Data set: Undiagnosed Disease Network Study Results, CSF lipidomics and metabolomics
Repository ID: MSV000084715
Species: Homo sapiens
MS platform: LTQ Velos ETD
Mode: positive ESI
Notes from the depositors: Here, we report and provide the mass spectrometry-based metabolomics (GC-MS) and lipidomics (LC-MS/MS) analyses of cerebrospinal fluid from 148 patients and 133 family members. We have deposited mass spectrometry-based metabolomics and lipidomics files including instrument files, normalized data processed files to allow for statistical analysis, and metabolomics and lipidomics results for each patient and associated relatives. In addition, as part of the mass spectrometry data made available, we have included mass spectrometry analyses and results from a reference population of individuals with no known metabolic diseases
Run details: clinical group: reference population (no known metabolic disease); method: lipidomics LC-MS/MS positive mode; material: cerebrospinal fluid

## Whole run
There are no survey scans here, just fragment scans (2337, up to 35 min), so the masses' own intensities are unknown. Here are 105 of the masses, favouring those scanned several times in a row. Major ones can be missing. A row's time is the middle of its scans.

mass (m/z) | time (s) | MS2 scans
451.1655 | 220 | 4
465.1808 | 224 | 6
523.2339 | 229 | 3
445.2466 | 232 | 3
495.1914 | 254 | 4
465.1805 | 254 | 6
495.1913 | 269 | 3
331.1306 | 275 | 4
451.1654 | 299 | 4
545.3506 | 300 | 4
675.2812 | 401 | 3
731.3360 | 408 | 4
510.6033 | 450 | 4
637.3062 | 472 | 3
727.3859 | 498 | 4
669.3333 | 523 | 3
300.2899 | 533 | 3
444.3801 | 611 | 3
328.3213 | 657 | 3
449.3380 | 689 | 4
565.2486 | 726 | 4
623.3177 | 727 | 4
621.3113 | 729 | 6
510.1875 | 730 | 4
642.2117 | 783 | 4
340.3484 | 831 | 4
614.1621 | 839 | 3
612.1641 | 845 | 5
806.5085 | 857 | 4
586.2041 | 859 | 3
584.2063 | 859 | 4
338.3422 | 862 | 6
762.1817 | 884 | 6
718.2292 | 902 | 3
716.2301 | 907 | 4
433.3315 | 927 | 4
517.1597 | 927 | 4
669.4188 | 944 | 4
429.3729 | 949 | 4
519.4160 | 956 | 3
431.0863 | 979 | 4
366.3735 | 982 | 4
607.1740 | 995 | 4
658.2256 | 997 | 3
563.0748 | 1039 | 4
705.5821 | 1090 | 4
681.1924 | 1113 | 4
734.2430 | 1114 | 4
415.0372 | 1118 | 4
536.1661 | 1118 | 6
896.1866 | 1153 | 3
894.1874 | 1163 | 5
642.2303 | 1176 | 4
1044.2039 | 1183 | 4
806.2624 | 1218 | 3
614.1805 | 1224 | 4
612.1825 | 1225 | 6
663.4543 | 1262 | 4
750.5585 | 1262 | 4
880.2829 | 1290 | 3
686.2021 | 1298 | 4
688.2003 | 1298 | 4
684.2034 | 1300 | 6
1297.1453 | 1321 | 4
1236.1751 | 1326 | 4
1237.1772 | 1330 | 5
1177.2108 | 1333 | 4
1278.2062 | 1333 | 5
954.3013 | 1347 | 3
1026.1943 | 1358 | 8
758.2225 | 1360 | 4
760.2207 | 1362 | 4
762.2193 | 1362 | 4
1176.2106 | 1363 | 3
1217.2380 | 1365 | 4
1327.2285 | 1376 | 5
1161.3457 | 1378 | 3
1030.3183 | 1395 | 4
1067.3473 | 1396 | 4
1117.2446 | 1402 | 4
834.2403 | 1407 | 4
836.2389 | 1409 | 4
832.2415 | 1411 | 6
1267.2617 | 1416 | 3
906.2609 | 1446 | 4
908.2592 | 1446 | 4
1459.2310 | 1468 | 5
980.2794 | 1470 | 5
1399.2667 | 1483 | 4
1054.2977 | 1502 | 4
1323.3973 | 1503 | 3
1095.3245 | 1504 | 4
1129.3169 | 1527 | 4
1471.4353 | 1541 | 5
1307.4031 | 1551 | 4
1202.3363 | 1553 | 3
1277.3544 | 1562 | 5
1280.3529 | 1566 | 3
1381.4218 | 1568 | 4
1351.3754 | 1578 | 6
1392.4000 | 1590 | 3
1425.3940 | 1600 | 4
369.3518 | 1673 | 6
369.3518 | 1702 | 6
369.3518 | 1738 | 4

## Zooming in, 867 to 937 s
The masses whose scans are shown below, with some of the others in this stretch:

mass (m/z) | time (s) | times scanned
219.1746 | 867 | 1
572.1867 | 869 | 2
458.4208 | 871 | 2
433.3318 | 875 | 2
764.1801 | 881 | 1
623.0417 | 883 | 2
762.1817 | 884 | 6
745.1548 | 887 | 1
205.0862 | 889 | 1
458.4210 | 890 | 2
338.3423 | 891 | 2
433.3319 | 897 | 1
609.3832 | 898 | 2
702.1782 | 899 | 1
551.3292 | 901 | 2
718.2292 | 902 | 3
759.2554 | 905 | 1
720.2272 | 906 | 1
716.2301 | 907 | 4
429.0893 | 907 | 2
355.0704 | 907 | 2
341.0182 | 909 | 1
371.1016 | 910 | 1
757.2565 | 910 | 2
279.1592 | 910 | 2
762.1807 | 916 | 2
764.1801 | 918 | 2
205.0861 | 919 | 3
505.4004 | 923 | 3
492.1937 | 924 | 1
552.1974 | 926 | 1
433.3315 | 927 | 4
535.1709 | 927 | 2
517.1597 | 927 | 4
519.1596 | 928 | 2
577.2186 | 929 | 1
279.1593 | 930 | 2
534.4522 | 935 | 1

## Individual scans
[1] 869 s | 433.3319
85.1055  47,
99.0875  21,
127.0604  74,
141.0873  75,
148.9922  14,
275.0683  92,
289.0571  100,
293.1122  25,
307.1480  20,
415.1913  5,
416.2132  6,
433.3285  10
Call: Tentative composition C27H45O4+. A better scan would help confirm this. Much of the strong signal is not assigned to this ion.

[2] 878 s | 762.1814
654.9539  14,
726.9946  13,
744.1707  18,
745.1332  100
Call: Likely siloxane background ion. A better scan would help confirm this. (p = 0.93)

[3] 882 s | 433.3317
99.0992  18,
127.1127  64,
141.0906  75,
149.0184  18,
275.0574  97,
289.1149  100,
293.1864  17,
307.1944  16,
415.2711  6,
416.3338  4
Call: Tentative composition C27H45O4+. A better scan would help confirm this. Much of the strong signal is not assigned to this ion.

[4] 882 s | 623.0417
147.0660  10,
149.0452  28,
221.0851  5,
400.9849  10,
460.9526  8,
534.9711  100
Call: Ion C17H13F2N8O16+; neutral C17H12F2N8O16, RDBE 15; structure open.
Peaks:
- 460.9526: C9H3F2N4O16+

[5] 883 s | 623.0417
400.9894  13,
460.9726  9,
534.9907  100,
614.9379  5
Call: Ranked ion formulas (unconfirmed): C23H21NaO17P+ 0.49.

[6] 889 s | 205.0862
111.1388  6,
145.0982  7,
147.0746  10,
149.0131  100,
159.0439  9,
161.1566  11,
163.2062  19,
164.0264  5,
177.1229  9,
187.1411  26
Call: Tentative composition C12H13O3+. A better scan would help confirm this. Much of the strong signal is not assigned to this ion.

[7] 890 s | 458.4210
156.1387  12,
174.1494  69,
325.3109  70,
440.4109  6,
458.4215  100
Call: The ion is C27H56NO4+. (p = 0.99). Likely class: Fatty Acyls.
Peaks:
- 156.1387: C9H18NO+
- 174.1494: C9H20NO2+
- 325.3109: C21H41O2+
- 440.4109: C27H54NO3+ (H2O lost)
- 458.4215: precursor

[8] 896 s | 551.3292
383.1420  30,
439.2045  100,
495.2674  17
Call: [M+H]+ of C34H47O4P; best candidate, uncertain: bis(2,4-ditert-butylphenyl) phenyl phosphate, CC(C)(C)c1ccc(OP(=O)(Oc2ccccc2)Oc2ccc(C(C)(C)C)cc2C(C)(C)C)c(C(C)(C)C)c1. (p = 0.55). Likely class: Organic phosphoric acids and derivatives.
Structure candidates for C34H47O4P [M+H]+, most likely first:
- bis(2,4-ditert-butylphenyl) phenyl phosphate, CC(C)(C)c1ccc(OP(=O)(Oc2ccccc2)Oc2ccc(C(C)(C)C)cc2C(C)(C)C)c(C(C)(C)C)c1, p=0.55
- other, p=0.45
Peaks:
- 383.1420: C22H24O4P+
- 439.2045: C26H32O4P+
- 495.2674: C30H40O4P+ (C4H8 lost)

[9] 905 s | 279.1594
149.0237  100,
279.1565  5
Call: Likely formula C16H22O4 ([M+H]+, ion C16H23O4+). (p = 0.84).
Structure candidates for C16H22O4 [M+H]+, most likely first:
- Dibutyl phthalate, CCCCOC(=O)c1ccccc1C(=O)OCCCC, p=0.34
- Diisobutyl phthalate, CC(C)COC(=O)c1ccccc1C(=O)OCC(C)C, p=0.05
- Octyl hydrogen phthalate, CCCCCCCCOC(=O)c1ccccc1C(=O)O, p=0.05
- other, p=0.56
Peaks:
- 149.0237: C8H5O3+
- 279.1565: precursor

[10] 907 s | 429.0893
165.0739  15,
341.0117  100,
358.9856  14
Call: Likely siloxane background ion. A better scan would help confirm this. (p = 0.86)

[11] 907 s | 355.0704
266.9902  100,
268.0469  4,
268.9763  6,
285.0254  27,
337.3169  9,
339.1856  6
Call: Likely siloxane background ion. A better scan would help confirm this. (p = 0.93)

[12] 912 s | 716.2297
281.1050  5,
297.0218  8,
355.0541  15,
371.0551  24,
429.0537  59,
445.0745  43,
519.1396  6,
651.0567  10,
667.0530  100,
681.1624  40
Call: Likely siloxane background ion. A better scan would help confirm this. (p = 0.93)

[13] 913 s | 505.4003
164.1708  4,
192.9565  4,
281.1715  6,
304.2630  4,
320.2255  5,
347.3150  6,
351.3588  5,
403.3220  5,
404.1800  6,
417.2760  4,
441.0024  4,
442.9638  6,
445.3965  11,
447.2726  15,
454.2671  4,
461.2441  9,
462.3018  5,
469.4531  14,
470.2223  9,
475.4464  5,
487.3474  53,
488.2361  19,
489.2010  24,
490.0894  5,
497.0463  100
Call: Tentative composition C30H53N2O4+. A better scan would help confirm this. Much of the strong signal is not assigned to this ion.

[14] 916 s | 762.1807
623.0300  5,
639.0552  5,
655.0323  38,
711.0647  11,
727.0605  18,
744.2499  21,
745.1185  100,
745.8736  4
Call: Likely siloxane background ion. A better scan would help confirm this. (p = 0.90)

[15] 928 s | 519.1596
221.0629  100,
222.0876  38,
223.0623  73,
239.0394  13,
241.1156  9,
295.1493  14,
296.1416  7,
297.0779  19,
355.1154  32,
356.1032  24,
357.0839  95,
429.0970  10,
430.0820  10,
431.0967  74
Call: Likely siloxane background ion. A better scan would help confirm this. (p = 0.93)

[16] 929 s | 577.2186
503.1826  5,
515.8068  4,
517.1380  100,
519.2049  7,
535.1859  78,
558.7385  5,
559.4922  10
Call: Likely siloxane background ion. A better scan would help confirm this. (p = 0.81)

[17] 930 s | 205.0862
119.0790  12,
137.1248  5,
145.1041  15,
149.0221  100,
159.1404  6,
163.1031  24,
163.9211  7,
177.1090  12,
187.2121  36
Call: Tentative composition C12H13O3+. A better scan would help confirm this.

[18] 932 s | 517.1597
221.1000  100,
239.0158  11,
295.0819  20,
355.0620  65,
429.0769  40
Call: Likely siloxane background ion. A better scan would help confirm this. (p = 0.93)

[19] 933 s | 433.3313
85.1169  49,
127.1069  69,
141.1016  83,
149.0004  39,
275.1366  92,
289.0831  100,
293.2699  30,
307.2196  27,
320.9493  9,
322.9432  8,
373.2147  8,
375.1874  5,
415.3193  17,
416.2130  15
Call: Tentative composition C27H45O4+. Much of the strong signal is not assigned to this ion.

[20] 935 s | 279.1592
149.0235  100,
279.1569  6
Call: Likely formula C16H22O4 ([M+H]+, ion C16H23O4+). (p = 1.00).
Peaks:
- 149.0235: C8H5O3+
- 279.1569: precursor

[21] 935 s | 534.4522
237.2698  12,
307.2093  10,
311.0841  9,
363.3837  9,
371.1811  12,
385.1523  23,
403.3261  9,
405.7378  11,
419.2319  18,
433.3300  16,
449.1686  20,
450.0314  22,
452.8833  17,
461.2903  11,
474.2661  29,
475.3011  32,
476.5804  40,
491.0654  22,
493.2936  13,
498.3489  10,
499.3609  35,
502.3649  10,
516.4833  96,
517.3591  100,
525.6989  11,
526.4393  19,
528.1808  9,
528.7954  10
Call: Tentative composition C33H60NO4+. A better scan would help confirm this. Much of the strong signal is not assigned to this ion.

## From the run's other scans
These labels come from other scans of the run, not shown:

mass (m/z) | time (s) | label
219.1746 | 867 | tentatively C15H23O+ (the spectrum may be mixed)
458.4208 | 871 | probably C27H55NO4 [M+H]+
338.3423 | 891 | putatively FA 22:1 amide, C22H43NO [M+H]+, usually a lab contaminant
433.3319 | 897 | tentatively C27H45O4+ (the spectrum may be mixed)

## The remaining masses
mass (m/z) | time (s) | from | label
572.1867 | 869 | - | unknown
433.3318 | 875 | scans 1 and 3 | tentatively C27H45O4+ (the spectrum may be mixed)
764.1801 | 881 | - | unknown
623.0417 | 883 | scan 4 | C17H13F2N8O16+
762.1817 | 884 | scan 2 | probably a siloxane background ion
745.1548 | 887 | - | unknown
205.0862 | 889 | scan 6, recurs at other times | tentatively C12H13O3+ (the spectrum may be mixed) (perhaps background, or a peak's tail)
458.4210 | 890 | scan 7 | C27H56NO4+
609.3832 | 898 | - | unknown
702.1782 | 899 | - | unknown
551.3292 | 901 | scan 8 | tentatively bis(2,4-ditert-butylphenyl) phenyl phosphate, C34H47O4P [M+H]+, usually a lab contaminant
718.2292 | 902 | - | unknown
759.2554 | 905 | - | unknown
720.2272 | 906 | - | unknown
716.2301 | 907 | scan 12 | probably a siloxane background ion
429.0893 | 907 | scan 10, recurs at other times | probably a siloxane background ion (perhaps background, or a peak's tail)
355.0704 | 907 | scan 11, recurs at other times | probably a siloxane background ion (perhaps background, or a peak's tail)
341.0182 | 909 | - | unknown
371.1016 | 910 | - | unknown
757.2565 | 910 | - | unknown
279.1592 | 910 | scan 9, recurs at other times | probably C16H22O4 [M+H]+ (perhaps background, or a peak's tail)
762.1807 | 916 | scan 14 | probably a siloxane background ion
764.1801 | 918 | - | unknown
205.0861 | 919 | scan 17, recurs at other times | tentatively C12H13O3+ (perhaps background, or a peak's tail)
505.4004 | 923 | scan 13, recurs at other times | tentatively C30H53N2O4+ (the spectrum may be mixed) (perhaps background, or a peak's tail)
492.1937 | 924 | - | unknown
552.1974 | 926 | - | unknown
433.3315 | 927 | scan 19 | tentatively C27H45O4+ (the spectrum may be mixed)
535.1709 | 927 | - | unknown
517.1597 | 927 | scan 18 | probably a siloxane background ion
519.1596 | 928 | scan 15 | probably a siloxane background ion
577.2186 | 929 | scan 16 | probably a siloxane background ion
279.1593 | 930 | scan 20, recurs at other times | probably C16H22O4 [M+H]+ (perhaps background, or a peak's tail)
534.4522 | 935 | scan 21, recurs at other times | tentatively C33H60NO4+ (the spectrum may be mixed) (perhaps background, or a peak's tail)